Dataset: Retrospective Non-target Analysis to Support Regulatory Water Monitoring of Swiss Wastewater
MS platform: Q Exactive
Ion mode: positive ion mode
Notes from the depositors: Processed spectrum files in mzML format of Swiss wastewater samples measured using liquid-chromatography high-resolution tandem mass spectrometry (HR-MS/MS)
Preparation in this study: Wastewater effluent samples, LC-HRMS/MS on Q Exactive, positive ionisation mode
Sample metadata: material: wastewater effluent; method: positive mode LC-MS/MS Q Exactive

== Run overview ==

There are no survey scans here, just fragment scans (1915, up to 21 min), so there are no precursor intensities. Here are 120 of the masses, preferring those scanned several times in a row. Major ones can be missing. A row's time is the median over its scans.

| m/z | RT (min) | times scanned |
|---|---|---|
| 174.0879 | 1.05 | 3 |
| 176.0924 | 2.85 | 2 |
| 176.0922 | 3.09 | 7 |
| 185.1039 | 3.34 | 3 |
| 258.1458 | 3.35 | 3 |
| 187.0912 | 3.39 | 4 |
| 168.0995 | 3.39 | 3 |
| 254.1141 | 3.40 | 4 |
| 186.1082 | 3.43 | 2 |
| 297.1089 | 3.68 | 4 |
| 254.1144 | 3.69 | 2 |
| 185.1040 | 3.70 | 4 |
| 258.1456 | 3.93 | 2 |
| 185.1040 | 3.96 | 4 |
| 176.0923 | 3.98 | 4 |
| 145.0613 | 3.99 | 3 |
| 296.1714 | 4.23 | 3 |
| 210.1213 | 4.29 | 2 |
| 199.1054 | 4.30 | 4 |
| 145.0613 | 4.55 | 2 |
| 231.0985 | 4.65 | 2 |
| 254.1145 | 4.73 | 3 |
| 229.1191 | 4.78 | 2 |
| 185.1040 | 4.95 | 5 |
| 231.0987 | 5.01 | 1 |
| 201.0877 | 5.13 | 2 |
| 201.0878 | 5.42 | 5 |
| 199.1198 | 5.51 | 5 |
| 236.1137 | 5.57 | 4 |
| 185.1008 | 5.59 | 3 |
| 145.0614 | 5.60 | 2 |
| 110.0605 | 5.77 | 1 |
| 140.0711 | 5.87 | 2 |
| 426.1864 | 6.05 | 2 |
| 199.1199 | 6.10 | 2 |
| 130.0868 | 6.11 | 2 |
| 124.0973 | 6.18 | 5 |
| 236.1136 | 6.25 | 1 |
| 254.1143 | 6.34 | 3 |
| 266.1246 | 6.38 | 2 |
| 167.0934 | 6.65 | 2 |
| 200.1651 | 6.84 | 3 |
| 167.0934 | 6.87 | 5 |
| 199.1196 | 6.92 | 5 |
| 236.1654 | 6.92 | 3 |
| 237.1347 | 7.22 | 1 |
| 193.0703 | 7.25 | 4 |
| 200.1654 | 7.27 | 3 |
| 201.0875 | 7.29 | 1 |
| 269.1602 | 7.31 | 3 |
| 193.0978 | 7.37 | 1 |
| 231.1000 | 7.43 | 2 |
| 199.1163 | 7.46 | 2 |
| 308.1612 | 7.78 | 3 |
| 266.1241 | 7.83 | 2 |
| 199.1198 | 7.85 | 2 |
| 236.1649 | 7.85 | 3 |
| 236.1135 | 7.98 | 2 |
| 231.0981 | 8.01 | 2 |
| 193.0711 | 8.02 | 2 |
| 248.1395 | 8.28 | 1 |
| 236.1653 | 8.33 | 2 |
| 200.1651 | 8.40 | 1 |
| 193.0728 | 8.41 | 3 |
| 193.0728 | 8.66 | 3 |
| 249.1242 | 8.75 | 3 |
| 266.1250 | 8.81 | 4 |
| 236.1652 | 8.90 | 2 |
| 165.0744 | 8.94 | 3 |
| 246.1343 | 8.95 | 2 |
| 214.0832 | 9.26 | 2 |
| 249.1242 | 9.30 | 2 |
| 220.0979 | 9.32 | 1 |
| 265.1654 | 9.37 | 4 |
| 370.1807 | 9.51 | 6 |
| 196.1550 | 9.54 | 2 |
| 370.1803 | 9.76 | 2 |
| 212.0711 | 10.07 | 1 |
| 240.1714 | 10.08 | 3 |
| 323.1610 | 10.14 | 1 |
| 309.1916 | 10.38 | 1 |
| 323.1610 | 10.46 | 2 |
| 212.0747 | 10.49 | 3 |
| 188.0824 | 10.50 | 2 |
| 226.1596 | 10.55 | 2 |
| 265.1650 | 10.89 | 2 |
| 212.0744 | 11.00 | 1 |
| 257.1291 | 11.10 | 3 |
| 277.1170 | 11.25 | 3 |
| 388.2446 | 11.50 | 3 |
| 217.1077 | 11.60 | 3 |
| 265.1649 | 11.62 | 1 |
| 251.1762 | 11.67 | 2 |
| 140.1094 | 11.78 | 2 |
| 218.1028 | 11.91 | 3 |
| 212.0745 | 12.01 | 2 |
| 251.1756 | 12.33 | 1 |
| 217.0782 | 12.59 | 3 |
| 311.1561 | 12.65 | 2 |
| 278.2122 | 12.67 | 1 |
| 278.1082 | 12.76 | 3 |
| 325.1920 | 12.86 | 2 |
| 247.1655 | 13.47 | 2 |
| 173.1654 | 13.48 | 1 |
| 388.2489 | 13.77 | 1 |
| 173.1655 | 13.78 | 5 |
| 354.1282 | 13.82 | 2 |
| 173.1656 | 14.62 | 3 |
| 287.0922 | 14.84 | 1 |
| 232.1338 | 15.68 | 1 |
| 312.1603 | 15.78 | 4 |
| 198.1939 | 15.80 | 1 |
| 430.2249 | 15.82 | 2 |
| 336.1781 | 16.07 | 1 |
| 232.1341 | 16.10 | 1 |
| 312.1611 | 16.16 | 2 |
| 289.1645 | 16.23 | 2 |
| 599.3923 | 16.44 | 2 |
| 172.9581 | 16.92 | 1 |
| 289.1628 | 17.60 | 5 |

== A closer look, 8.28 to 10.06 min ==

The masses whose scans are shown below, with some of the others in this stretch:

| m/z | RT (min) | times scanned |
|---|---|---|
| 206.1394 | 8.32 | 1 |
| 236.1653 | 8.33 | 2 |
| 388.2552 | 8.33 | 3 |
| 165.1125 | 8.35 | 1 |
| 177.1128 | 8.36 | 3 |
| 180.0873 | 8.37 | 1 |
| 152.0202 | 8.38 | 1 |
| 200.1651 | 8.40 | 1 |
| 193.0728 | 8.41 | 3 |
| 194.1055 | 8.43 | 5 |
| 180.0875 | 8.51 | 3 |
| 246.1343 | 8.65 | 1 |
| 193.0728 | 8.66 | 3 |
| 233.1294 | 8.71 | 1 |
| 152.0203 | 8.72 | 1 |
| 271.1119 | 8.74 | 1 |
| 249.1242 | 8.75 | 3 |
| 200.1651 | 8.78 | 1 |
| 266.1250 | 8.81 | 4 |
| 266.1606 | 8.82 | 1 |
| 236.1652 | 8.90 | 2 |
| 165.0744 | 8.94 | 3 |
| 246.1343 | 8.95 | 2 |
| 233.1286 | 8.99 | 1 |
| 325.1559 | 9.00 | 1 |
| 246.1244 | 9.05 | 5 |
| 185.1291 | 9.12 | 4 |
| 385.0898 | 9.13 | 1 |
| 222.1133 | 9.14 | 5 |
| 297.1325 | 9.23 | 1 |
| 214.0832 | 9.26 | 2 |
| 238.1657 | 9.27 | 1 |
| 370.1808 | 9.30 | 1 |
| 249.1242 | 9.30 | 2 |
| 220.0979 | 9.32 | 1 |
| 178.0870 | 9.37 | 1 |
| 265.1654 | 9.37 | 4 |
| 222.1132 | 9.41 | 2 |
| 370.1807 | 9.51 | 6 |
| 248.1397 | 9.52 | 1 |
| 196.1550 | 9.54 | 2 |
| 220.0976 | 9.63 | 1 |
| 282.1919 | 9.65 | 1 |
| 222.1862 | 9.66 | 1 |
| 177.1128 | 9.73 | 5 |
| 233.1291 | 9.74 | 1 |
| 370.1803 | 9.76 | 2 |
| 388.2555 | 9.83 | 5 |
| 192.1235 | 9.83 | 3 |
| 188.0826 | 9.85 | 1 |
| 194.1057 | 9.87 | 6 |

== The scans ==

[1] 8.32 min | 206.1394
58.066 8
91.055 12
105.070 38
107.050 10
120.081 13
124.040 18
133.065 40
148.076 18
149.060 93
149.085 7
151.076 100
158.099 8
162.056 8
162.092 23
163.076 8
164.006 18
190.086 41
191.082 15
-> Small ions: 58.066 C3H8N+.

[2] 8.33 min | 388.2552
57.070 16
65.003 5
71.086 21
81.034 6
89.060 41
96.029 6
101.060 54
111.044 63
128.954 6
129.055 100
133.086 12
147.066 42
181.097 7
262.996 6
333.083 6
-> Likely magnesium adduct ion: MgC18H38NO6+.

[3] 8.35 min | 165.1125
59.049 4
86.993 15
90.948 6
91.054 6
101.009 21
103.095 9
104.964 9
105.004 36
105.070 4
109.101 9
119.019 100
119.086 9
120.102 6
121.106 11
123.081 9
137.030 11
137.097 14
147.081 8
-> Best ion formula, uncertain: C7H17O4+. The call may need more than this one scan. Much of the strong signal is not assigned to this ion.

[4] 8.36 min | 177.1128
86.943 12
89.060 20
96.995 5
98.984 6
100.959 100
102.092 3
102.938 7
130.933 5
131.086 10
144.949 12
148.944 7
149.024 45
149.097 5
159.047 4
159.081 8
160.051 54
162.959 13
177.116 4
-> Best ion formula, uncertain: C8H17O4+. The call may need more than this one scan. Much of the strong signal is not assigned to this ion.

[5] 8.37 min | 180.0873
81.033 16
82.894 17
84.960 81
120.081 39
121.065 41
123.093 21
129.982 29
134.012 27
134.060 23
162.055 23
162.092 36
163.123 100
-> Unassigned.

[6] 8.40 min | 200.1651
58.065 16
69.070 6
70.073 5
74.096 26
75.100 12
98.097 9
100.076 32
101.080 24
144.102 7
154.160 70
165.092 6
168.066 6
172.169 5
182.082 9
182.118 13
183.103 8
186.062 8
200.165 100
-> Ion C11H22NO2+, likely [M+H]+ of C11H21NO2; structure open. Likely class: Carboxylic acids and derivatives.
Peaks:
200.165 = C11H22NO2+ precursor
154.160 = C10H20N+ (CH2O2 lost)
144.102 = C7H14NO2+ (C4H8 lost)
100.076 = C5H10NO+ (C6H12O lost)
98.097 = C6H12N+ (C5H10O2 lost)
74.096 = C4H12N+ (C7H10O2 lost)
69.070 = C5H9+ (C6H13NO2 lost)
58.065 = C3H8N+ (C8H14O2 lost)

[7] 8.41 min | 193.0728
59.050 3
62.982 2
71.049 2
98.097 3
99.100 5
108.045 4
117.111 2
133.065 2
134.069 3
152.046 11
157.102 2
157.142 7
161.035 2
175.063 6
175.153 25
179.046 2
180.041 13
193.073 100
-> Best ion formula, uncertain: C8H9N4O2+.

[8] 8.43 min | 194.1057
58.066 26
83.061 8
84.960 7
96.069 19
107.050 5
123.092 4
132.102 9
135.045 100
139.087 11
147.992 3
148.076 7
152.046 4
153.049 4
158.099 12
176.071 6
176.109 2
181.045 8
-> Small ions: 139.087 C7H11N2O+, 83.061 C4H7N2+, 58.066 C3H8N+.

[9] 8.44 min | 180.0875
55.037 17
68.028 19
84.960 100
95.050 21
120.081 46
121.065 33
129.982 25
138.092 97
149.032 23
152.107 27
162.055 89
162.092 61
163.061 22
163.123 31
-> Small ions: 121.065 C8H9O+.

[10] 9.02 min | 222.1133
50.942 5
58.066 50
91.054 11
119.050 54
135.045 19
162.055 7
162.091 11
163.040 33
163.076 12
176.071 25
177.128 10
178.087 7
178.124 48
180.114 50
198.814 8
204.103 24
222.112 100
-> The ion is C12H16NO3+.
Peaks:
222.112 = C12H16NO3+ precursor
204.103 = C12H14NO2+ (H2O lost)
178.124 = C11H16NO+ (CO2 lost)
178.087 = C10H12NO2+ (C2H4O lost)
176.071 = C10H10NO2+ (C2H6O lost)
163.076 = C10H11O2+ (C2H5NO lost)
163.040 = C9H7O3+ (C3H9N lost)
162.091 = C10H12NO+ (C2H4O2 lost)
162.055 = C9H8NO2+ (C3H8O lost)
135.045 = C8H7O2+ (C4H9NO lost)
119.050 = C8H7O+ (C4H9NO2 lost)
91.054 = C7H7+ (C5H9NO3 lost)
58.066 = C3H8N+ (C9H8O3 lost)

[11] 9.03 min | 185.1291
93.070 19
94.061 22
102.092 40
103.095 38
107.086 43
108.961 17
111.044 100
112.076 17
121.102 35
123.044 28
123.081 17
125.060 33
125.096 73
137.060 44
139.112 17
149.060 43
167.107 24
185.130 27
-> Best ion formula, uncertain: C9H17N2O2+.
Peaks:
185.130 = C9H17N2O2+ precursor
125.096 = C8H13O+ (CH4N2O lost)
125.060 = C7H9O2+ (C2H8N2 lost)
123.081 = C8H11O+ (CH6N2O lost)
112.076 = C6H10NO+ (C3H7NO lost)
111.044 = C6H7O2+ (C3H10N2 lost)
107.086 = C8H11+ (CH6N2O2 lost)
102.092 = C5H12NO+ (C4H5NO lost)
93.070 = C7H9+ (C2H8N2O2 lost)

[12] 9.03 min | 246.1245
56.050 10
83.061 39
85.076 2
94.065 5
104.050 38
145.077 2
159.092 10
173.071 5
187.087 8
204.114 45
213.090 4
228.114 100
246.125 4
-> C13H15N3O2, seen as [M+H]+. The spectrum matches 4-Acetamidoantipyrine, CC(=O)Nc1c(C)n(C)n(-c2ccccc2)c1=O (MSI level 2). Class: Organoheterocyclic compounds / Azoles.
Peaks:
246.125 = C13H16N3O2+ precursor
228.114 = C13H14N3O+ (H2O lost)
204.114 = C11H14N3O+ (C2H2O lost)
187.087 = C11H11N2O+ (piece *c1c(C)n(C)n(-c2ccccc2)c1=O)
173.071 = C10H9N2O+ (C3H7NO lost)
159.092 = C10H11N2+ (C3H5NO2 lost)
145.077 = C9H9N2+ (C4H7NO2 lost)
104.050 = C7H6N+ (C6H10N2O2 lost)
94.065 = C6H8N+ (C7H8N2O2 lost)
85.076 = C4H9N2+ (C9H7NO2 lost)
83.061 = C4H7N2+ (C9H9NO2 lost)
56.050 = C3H6N+ (C10H10N2O2 lost)

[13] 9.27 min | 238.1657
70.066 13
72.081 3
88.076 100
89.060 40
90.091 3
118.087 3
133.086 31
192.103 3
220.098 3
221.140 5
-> The ion is C10H24NO5+.
Peaks:
221.140 = C10H21O5+ (NH3 lost)
133.086 = C6H13O3+ (C4H11NO2 lost)
89.060 = C4H9O2+ (C6H15NO3 lost)
88.076 = C4H10NO+ (C6H14O4 lost)
70.066 = C4H8N+

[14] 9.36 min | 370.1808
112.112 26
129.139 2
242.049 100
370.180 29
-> Putatively Amisulpride (C17H27N3O4S, [M+H]+): N(CC1CCCN1CC)C(=O)c1cc(S(=O)(=O)CC)c(N)cc1OC. (Benzenoids / Benzene and substituted derivatives).
Peaks:
370.180 = C17H28N3O4S+ precursor
242.049 = C10H12NO4S+ (piece *C(=O)c1cc(S(=O)(=O)CC)c(N)cc1OC)
129.139 = C7H17N2+ (piece *NCC1CCCN1CC)
112.112 = C7H14N+ (piece *CC1CCCN1CC)

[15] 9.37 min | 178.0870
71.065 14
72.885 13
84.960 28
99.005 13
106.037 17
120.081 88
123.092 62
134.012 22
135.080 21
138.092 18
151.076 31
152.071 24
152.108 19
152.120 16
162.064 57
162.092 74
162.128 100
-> Best ion formula, uncertain: C10H12NO2+. Much of the strong signal is not assigned to this ion.

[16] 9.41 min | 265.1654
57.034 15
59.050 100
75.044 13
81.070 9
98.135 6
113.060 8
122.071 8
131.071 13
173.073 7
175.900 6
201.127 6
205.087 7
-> Ion C12H25O6+, likely [M+H]+ of C12H24O6; structure open.
Peaks:
131.071 = C6H11O3+ (C6H14O3 lost)
113.060 = C6H9O2+
81.070 = C6H9+
75.044 = C3H7O2+ (C9H18O4 lost)
59.050 = C3H7O+
57.034 = C3H5O+

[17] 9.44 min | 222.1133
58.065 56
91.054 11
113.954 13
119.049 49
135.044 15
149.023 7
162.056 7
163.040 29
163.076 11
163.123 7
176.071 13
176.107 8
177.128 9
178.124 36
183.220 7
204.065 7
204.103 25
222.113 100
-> The ion is C12H16NO3+.
Peaks:
222.113 = C12H16NO3+ precursor
204.103 = C12H14NO2+ (H2O lost)
178.124 = C11H16NO+ (CO2 lost)
176.107 = C11H14NO+ (CH2O2 lost)
176.071 = C10H10NO2+ (C2H6O lost)
163.076 = C10H11O2+ (C2H5NO lost)
163.040 = C9H7O3+ (C3H9N lost)
162.056 = C9H8NO2+ (C3H8O lost)
149.023 = C8H5O3+ (C4H11N lost)
135.044 = C8H7O2+ (C4H9NO lost)
119.049 = C8H7O+ (C4H9NO2 lost)
91.054 = C7H7+ (C5H9NO3 lost)
58.065 = C3H8N+ (C9H8O3 lost)

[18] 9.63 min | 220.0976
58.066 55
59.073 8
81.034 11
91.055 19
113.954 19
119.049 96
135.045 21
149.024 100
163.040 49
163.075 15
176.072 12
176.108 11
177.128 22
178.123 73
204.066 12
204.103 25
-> The ion is C12H14NO3+.
Peaks:
204.066 = C11H10NO3+ (CH4 lost)
176.108 = C11H14NO+ (CO2 lost)
176.072 = C10H10NO2+ (C2H4O lost)
163.075 = C10H11O2+ (C2H3NO lost)
163.040 = C9H7O3+ (C3H7N lost)
149.024 = C8H5O3+ (C4H9N lost)
135.045 = C8H7O2+ (C4H7NO lost)
119.049 = C8H7O+ (C4H7NO2 lost)
91.055 = C7H7+ (C5H7NO3 lost)
81.034 = C5H5O+ (C7H9NO2 lost)
58.066 = C3H8N+ (C9H6O3 lost)

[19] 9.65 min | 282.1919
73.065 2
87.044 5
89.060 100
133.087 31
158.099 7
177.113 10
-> The ion is C12H28NO6+. Likely class: Organooxygen compounds.
Peaks:
177.113 = C8H17O4+ (C4H11NO2 lost)
133.087 = C6H13O3+ (C6H15NO3 lost)
89.060 = C4H9O2+ (C8H19NO4 lost)
87.044 = C4H7O2+

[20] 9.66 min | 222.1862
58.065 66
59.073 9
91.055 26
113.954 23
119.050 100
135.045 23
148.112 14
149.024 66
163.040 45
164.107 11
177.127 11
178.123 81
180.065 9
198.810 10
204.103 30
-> Ion C14H24NO+, likely [M+H]+ of C14H23NO; structure open.
Peaks:
178.123 = C11H16NO+ (C3H8 lost)
177.127 = C12H17O+ (C2H7N lost)
164.107 = C10H14NO+ (C4H10 lost)
148.112 = C10H14N+ (C4H10O lost)
119.050 = C8H7O+
91.055 = C7H7+ (C7H17NO lost)
58.065 = C3H8N+ (C11H16O lost)
Chance of each structure for C14H23NO [M+H]+:
Tapentadol, CCC(c1cccc(O)c1)C(C)CN(C)C (0.15)
none of these (0.85)

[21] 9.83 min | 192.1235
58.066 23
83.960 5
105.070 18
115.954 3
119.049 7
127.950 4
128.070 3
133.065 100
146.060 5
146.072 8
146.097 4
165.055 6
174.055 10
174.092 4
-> Best ion formula, uncertain: C8H18NO4+. The call may need more than this one scan.

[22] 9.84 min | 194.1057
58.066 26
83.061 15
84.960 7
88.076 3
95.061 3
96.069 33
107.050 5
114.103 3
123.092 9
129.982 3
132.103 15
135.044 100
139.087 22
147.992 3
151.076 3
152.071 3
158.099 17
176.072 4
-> Small ions: 139.087 C7H11N2O+, 123.092 C7H11N2+, 83.061 C4H7N2+, 58.066 C3H8N+.

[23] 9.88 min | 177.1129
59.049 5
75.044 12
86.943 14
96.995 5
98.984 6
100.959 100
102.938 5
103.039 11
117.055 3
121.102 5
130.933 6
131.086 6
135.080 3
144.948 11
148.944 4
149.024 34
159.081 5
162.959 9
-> Best ion formula, uncertain: C8H17O4+. The call may need more than this one scan. Much of the strong signal is not assigned to this ion.

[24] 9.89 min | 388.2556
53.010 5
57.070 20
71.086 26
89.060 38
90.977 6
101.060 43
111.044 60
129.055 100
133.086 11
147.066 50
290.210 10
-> Likely magnesium adduct ion: MgC18H38NO6+.

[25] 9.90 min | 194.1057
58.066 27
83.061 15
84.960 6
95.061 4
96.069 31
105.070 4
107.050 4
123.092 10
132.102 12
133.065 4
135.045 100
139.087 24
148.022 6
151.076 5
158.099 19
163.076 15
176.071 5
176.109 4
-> Small ions: 151.076 C9H11O2+, 139.087 C7H11N2O+, 123.092 C7H11N2+, 83.061 C4H7N2+, 58.066 C3H8N+.

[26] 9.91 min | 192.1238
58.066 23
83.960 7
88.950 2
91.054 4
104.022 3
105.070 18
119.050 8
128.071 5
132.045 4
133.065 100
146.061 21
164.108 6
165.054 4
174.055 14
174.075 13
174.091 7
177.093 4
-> Best ion formula, uncertain: C8H18NO4+. The call may need more than this one scan.

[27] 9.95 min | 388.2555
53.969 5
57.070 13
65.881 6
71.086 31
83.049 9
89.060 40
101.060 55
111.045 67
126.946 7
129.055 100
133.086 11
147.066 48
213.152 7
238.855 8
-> Likely magnesium adduct ion: MgC18H38NO6+.

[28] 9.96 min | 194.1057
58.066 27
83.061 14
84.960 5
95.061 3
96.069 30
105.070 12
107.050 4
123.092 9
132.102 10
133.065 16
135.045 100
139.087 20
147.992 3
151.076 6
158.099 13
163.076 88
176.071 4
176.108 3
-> Small ions: 151.076 C9H11O2+, 139.087 C7H11N2O+, 123.092 C7H11N2+, 83.061 C4H7N2+, 58.066 C3H8N+.

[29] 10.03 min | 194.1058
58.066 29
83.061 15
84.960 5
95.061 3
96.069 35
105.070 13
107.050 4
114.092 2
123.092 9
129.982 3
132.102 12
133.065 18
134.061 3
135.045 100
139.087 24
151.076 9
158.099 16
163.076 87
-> Small ions: 139.087 C7H11N2O+, 123.092 C7H11N2+, 83.061 C4H7N2+, 58.066 C3H8N+.

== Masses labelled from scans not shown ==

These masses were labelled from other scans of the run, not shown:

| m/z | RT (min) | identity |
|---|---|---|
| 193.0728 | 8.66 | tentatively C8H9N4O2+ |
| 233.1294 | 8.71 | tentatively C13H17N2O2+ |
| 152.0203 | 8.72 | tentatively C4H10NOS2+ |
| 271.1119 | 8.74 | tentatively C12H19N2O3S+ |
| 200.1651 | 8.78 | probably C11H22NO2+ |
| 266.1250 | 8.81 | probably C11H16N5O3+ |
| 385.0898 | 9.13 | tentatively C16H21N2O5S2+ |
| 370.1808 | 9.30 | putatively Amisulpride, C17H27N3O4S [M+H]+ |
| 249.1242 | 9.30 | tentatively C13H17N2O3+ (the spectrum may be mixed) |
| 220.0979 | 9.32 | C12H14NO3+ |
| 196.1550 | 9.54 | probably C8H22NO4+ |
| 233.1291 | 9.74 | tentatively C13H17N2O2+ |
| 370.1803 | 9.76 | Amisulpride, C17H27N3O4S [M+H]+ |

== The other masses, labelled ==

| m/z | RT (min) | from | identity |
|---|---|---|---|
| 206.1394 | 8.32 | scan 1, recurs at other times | not assigned (perhaps background, or a peak's tail) |
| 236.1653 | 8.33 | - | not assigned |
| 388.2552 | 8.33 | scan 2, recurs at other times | probably a magnesium adduct ion (perhaps background, or a peak's tail) |
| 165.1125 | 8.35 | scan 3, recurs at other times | tentatively C7H17O4+ (the spectrum may be mixed) (perhaps background, or a peak's tail) |
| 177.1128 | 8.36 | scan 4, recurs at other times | tentatively C8H17O4+ (the spectrum may be mixed) (perhaps background, or a peak's tail) |
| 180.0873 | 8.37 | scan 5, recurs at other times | not assigned (perhaps background, or a peak's tail) |
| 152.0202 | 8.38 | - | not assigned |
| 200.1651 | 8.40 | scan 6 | probably C11H21NO2 [M+H]+ |
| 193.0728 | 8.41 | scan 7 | tentatively C8H9N4O2+ |
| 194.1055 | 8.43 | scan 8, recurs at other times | not assigned (perhaps background, or a peak's tail) |
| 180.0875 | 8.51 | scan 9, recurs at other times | not assigned (perhaps background, or a peak's tail) |
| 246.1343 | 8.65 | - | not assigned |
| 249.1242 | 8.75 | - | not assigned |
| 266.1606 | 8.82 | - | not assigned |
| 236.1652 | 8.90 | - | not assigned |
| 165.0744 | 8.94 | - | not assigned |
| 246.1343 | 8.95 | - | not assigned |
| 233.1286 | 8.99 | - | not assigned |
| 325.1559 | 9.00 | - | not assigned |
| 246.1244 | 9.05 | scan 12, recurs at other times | putatively 4-Acetamidoantipyrine, C13H15N3O2 [M+H]+ (perhaps background, or a peak's tail) |
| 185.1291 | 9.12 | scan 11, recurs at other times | tentatively C9H17N2O2+ (perhaps background, or a peak's tail) |
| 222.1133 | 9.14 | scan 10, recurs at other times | C12H16NO3+ (perhaps background, or a peak's tail) |
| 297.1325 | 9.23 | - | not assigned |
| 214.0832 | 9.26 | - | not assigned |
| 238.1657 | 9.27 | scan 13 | C10H24NO5+ |
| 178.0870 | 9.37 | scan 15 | tentatively C10H12NO2+ (the spectrum may be mixed) |
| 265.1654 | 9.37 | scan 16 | probably C12H24O6 [M+H]+ |
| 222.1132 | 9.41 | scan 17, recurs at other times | C12H16NO3+ (perhaps background, or a peak's tail) |
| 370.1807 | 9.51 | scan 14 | putatively Amisulpride, C17H27N3O4S [M+H]+ |
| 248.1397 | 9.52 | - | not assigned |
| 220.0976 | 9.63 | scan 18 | C12H14NO3+ |
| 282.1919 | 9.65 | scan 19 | C12H28NO6+ |
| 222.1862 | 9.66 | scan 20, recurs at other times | probably C14H23NO [M+H]+ (perhaps background, or a peak's tail) |
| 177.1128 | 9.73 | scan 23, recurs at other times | tentatively C8H17O4+ (the spectrum may be mixed) (perhaps background, or a peak's tail) |
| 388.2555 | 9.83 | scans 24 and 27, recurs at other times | probably a magnesium adduct ion (perhaps background, or a peak's tail) |
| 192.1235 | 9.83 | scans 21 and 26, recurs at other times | tentatively C8H18NO4+ (perhaps background, or a peak's tail) |
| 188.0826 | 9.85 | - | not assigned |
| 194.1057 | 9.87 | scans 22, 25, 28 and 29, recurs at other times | not assigned (perhaps background, or a peak's tail) |